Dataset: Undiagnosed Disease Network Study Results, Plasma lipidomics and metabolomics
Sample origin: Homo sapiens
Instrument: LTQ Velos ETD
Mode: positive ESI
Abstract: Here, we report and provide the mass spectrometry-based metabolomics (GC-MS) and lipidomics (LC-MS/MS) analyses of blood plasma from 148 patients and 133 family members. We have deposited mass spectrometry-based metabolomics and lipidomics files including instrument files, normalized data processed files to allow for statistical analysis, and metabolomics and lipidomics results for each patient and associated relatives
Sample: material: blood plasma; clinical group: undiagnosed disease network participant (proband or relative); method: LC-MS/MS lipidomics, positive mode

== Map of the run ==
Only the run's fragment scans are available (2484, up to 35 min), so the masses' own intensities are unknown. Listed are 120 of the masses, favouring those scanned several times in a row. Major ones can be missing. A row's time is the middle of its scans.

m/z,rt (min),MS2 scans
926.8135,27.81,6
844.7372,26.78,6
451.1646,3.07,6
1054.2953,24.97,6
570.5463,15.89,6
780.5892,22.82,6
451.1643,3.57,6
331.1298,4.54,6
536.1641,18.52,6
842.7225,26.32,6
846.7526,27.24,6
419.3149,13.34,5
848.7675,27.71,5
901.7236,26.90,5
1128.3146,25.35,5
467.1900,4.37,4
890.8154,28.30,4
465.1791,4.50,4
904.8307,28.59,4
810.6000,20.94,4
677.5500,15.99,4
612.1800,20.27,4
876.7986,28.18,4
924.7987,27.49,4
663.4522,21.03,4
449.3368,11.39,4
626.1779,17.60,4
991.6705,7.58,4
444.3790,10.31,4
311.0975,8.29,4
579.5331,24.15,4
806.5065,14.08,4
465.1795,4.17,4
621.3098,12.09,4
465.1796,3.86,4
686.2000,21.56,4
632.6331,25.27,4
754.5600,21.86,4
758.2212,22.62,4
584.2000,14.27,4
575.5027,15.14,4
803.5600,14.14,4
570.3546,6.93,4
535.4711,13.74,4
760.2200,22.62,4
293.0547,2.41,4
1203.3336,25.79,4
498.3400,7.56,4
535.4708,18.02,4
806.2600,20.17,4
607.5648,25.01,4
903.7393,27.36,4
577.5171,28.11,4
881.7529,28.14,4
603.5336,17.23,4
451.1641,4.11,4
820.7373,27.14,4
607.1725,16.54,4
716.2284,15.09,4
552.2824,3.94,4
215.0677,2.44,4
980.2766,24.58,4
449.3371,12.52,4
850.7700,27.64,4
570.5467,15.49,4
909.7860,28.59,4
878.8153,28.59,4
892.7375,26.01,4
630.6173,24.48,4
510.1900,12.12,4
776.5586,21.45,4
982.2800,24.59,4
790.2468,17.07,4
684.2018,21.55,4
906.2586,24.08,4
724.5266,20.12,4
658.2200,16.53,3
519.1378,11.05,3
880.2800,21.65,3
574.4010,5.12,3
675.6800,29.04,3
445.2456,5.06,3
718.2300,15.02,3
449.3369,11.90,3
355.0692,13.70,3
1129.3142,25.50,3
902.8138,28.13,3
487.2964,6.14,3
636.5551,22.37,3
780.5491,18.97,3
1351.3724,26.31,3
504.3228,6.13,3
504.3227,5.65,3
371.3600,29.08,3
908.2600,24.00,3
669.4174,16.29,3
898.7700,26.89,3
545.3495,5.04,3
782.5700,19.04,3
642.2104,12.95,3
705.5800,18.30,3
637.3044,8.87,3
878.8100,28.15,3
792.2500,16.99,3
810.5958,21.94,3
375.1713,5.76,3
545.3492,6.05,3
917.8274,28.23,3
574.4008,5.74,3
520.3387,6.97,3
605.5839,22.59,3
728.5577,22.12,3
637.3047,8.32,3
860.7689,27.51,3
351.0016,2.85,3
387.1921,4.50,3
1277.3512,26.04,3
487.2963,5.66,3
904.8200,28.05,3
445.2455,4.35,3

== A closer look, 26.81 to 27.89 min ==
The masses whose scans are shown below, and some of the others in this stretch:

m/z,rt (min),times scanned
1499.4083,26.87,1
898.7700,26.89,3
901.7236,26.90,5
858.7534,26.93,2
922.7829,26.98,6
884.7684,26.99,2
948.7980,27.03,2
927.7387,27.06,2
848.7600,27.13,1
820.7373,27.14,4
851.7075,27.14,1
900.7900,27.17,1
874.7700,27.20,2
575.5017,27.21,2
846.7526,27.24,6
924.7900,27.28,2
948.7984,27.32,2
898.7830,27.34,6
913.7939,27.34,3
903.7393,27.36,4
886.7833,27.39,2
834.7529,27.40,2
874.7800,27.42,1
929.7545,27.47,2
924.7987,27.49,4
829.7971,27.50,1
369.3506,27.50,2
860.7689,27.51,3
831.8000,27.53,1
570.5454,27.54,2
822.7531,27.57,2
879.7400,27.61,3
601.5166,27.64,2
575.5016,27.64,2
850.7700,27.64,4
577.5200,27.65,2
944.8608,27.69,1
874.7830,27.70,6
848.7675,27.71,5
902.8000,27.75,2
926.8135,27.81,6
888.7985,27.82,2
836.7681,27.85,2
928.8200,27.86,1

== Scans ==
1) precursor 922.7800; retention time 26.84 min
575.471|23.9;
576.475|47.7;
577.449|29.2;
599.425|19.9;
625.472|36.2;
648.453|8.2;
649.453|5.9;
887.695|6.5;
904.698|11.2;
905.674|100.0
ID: Ion formula probably C59H104NO6+. This scan alone may not settle the call. (p = 0.80).
Peak assignments:
575.471 C39H61NO2+•
576.475 C39H62NO2+
577.449 C38H59NO3+•
625.472 C39H63NO5+•

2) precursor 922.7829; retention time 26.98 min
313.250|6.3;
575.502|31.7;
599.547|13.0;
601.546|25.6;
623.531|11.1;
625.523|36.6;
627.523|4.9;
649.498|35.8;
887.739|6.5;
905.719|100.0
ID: Composition C59H104NO6+; not identified further. Some main peaks are unassigned, so the spectrum may be mixed.

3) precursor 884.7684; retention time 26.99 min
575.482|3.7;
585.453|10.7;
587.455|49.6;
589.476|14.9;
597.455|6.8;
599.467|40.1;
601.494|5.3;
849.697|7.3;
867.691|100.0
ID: Ion formula probably C56H102NO6+.

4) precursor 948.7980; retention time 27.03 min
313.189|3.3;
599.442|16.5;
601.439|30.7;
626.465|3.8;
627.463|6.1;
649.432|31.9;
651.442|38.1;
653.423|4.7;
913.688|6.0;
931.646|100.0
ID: Composition C61H106NO6+; not identified further. This scan alone may not settle the call. Some main peaks are unassigned, so the spectrum may be mixed.

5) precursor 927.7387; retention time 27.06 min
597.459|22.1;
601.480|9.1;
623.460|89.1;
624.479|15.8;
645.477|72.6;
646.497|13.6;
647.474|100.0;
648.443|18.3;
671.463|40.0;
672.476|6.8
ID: Composition C59H100NaO6+; not identified further. This scan alone may not settle the call.

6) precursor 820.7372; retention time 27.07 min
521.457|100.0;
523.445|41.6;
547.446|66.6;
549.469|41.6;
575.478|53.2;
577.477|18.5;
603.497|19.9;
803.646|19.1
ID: Ion C51H98NO6+, likely [M+NH4]+ of C51H94O6; structure open. Some main peaks are unassigned, so the spectrum may be mixed.

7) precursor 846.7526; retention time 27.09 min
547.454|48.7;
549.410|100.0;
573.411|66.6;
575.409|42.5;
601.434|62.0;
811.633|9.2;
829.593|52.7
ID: Composition C53H100NO6+; not identified further. This scan alone may not settle the call. Some main peaks are unassigned, so the spectrum may be mixed.

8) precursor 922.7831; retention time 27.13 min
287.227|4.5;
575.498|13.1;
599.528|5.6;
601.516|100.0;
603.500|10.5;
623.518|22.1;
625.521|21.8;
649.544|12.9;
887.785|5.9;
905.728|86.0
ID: Composition C59H104NO6+; not identified further.

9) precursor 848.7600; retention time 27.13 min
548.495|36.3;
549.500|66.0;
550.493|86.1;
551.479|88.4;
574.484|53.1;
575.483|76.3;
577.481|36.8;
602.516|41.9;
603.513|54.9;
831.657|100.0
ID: Ion formula probably C53H100NO6+. What was isolated is the M+2 isotope of that ion.

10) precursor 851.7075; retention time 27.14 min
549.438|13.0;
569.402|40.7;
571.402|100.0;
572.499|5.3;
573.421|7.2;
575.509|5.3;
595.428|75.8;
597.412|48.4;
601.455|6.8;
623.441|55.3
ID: Composition C53H96NaO6+; not identified further. This scan alone may not settle the call.

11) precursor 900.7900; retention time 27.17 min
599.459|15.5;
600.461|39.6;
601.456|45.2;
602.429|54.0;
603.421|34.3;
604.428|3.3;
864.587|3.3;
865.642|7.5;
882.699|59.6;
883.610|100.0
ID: Ion formula probably C57H104NO6+. What was isolated is the M+2 isotope of that ion.

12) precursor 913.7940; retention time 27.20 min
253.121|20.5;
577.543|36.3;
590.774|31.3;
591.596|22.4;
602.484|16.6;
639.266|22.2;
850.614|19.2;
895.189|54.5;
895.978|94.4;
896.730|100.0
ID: Ion formula probably C57H105N2O6+. This ion alone may not settle the call.

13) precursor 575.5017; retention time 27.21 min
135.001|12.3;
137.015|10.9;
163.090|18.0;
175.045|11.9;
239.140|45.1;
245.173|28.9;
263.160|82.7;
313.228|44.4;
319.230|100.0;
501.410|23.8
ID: Composition C37H67O4+; not identified further. This scan alone may not settle the call. Some main peaks are unassigned, so the spectrum may be mixed.

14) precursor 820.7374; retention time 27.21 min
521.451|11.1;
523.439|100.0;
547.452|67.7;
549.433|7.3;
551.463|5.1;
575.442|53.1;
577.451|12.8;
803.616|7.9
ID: Composition C51H98NO6+; not identified further. This scan alone may not settle the call. Some main peaks are unassigned, so the spectrum may be mixed.

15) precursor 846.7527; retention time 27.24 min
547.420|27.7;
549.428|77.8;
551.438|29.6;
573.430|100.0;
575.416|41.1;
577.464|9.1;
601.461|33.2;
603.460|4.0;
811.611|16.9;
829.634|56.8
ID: Composition C53H100NO6+; not identified further. This scan alone may not settle the call. Some main peaks are unassigned, so the spectrum may be mixed.

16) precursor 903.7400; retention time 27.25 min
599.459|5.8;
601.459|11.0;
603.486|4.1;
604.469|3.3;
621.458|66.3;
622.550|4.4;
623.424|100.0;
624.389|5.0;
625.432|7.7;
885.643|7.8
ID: Composition C57H100NaO6+; not identified further. This ion alone may not settle the call.

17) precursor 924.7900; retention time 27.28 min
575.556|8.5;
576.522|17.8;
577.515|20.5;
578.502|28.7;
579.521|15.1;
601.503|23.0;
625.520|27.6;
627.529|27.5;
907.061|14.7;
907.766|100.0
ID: Composition C59H104NO6+; not identified further. What was isolated is the M+2 isotope of that ion.

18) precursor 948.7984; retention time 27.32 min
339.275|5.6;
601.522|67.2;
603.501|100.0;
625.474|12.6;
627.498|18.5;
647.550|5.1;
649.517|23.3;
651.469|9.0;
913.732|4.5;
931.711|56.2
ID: Composition C61H106NO6+; not identified further. (p = 0.97). Class: Glycerolipids. This scan alone may not settle the call.
Peak assignments:
601.522 C42H67NO+•
603.501 C41H65NO2+•
627.498 C40H67O5+
649.517 C43H69O4+

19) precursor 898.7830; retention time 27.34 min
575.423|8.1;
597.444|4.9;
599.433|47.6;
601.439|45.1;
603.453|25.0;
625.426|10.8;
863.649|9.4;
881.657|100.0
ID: Ion formula probably C57H104NO6+. Some main peaks are unassigned, so the spectrum may be mixed.

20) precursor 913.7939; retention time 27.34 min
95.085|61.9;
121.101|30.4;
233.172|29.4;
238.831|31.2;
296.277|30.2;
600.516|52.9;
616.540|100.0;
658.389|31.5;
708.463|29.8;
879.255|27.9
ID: Ion formula probably C57H105N2O6+. This ion alone may not settle the call.

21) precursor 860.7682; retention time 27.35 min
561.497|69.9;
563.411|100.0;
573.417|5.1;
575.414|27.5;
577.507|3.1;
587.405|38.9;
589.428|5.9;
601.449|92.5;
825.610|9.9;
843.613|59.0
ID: Ion formula probably C54H102NO6+. This scan alone may not settle the call. Some main peaks are unassigned, so the spectrum may be mixed.

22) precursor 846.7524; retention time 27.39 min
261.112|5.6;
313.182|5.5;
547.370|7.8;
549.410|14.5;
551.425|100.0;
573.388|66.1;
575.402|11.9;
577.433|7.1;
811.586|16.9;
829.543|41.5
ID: Ion formula probably C53H100NO6+. This scan alone may not settle the call. Some main peaks are unassigned, so the spectrum may be mixed.

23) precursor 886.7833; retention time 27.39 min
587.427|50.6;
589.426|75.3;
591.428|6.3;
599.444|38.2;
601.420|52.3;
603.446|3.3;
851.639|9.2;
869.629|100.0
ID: Ion formula probably C56H104NO6+. This scan alone may not settle the call. Some main peaks are unassigned, so the spectrum may be mixed.

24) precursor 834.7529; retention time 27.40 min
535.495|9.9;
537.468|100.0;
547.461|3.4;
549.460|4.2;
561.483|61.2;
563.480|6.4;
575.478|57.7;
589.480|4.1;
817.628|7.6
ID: Ion formula probably C52H100NO6+. Some main peaks are unassigned, so the spectrum may be mixed.

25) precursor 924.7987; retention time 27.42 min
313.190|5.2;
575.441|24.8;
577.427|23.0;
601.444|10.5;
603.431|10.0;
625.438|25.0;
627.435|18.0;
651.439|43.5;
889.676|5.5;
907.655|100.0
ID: Ion formula probably C59H106NO6+. Some main peaks are unassigned, so the spectrum may be mixed.

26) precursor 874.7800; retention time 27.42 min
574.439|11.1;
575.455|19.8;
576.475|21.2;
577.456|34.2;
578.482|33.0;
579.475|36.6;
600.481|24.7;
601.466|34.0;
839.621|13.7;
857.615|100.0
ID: Composition C55H104NO6+; not identified further. This scan alone may not settle the call. Some main peaks are unassigned, so the spectrum may be mixed.

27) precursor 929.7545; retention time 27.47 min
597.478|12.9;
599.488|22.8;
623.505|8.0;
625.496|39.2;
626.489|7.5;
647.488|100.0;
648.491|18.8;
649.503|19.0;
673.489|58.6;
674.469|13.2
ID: Composition C59H102NaO6+; not identified further. This scan alone may not settle the call. Some main peaks are unassigned, so the spectrum may be mixed.

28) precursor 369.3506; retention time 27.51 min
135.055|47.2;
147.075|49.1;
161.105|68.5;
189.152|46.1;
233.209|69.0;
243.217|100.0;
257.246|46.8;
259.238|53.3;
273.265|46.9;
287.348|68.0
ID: Ion formula probably C27H45+. This scan alone may not settle the call. Some main peaks are unassigned, so the spectrum may be mixed.

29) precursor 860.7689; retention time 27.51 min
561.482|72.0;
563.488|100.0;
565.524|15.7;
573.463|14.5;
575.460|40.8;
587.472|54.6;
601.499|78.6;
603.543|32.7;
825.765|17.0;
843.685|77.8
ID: Composition C54H102NO6+; not identified further. Some main peaks are unassigned, so the spectrum may be mixed.

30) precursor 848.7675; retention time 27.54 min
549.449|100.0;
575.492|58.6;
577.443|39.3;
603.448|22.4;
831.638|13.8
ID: Ion formula probably C53H102NO6+. (p = 0.86). Class: Glycerolipids.
Peak assignments:
549.449 C34H61O5+
575.492 C36H65NO4+•

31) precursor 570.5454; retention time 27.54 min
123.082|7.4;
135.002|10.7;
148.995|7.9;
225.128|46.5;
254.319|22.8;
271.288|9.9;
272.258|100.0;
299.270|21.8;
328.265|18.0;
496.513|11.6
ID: Ion formula probably C35H72NO4+.

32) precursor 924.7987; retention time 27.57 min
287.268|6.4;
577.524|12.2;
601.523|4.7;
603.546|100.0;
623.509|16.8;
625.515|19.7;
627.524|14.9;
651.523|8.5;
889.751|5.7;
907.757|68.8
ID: Ion formula probably C59H106NO6+.

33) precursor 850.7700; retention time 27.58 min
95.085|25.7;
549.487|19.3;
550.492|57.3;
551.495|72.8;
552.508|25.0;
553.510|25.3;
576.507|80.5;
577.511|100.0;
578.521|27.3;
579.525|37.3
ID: Small ions: 95.085 C7H11+.

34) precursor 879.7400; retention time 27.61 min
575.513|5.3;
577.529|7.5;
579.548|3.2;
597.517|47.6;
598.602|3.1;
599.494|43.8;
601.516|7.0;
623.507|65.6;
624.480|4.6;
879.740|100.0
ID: Composition C55H100NaO6+; not identified further. This scan alone may not settle the call.

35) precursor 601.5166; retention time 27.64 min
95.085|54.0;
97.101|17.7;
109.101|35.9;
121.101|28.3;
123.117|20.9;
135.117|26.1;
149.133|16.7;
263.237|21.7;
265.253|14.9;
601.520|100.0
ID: Ion C39H69O4+, likely [M+H-H2O]+ of C39H70O5; structure open. (p = 0.85).
Peak assignments:
95.085 C7H11+
97.101 C7H13+
109.101 C8H13+
121.101 C9H13+
123.117 C9H15+
135.117 C10H15+
149.133 C11H17+
263.237 C18H31O+
265.253 C18H33O+
601.520 C39H69O4+ (precursor)

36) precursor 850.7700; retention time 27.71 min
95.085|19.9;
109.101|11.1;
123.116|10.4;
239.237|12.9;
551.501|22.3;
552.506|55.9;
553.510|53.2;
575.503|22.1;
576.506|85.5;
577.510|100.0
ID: Small ions: 123.116 C9H15+, 109.101 C8H13+, 95.085 C7H11+.

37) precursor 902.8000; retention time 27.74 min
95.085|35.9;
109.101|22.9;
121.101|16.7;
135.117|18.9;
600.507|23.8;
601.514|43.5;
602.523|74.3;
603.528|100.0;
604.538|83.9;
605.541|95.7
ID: Small ions: 135.117 C10H15+, 121.101 C9H13+, 109.101 C8H13+, 95.085 C7H11+.

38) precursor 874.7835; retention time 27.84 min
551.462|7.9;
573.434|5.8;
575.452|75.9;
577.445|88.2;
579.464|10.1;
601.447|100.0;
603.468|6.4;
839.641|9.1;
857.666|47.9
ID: Composition C55H104NO6+; not identified further. (p = 0.98). Class: Glycerolipids. This scan alone may not settle the call.
Peak assignments:
575.452 C35H61NO5+•
577.445 C35H61O6+

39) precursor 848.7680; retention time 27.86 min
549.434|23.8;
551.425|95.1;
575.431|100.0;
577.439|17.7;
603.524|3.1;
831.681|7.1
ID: Composition C53H102NO6+; not identified further. This scan alone may not settle the call. Some main peaks are unassigned, so the spectrum may be mixed.

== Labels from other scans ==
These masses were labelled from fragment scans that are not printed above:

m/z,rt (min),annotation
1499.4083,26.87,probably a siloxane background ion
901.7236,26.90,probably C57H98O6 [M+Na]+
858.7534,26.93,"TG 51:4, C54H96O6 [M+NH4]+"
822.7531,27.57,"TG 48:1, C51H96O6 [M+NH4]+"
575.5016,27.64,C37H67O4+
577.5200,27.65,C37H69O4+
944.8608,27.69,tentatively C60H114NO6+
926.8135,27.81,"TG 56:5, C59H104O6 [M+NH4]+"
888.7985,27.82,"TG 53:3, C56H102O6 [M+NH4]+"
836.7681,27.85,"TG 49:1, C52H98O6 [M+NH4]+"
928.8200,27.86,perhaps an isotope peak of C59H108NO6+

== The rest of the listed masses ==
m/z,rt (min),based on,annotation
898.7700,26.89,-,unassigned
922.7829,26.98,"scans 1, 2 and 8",tentatively C59H104NO6+
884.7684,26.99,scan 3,tentatively C56H102NO6+
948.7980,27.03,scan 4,probably C61H106NO6+ (the spectrum may be mixed)
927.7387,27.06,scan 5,probably C59H100NaO6+
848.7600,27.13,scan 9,perhaps an isotope peak of C53H100NO6+
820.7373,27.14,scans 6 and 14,probably C51H94O6 [M+NH4]+ (the spectrum may be mixed)
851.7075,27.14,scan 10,probably C53H96NaO6+
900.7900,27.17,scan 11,perhaps an isotope peak of C57H104NO6+
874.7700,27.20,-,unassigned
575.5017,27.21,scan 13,probably C37H67O4+ (the spectrum may be mixed)
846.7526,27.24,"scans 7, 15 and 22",probably C53H100NO6+ (the spectrum may be mixed)
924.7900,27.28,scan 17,perhaps an isotope peak of C59H104NO6+
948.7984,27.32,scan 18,probably C61H106NO6+
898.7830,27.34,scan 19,tentatively C57H104NO6+ (the spectrum may be mixed)
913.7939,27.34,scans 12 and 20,tentatively C57H105N2O6+
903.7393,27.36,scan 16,probably C57H100NaO6+
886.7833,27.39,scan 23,tentatively C56H104NO6+ (the spectrum may be mixed)
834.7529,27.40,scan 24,tentatively C52H100NO6+ (the spectrum may be mixed)
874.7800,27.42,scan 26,probably C55H104NO6+ (the spectrum may be mixed)
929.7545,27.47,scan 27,probably C59H102NaO6+ (the spectrum may be mixed)
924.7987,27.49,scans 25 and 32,tentatively C59H106NO6+ (the spectrum may be mixed)
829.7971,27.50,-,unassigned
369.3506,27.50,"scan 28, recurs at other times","tentatively C27H45+ (the spectrum may be mixed) (perhaps background, or a peak's tail)"
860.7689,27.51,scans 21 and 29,tentatively C54H102NO6+ (the spectrum may be mixed)
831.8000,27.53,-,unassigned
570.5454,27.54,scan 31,tentatively C35H72NO4+
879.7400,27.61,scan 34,probably C55H100NaO6+
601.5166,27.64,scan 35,probably C39H70O5 [M+H-H2O]+
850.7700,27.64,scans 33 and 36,unassigned
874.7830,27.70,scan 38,probably C55H104NO6+
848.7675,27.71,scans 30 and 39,tentatively C53H102NO6+
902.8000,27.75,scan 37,unassigned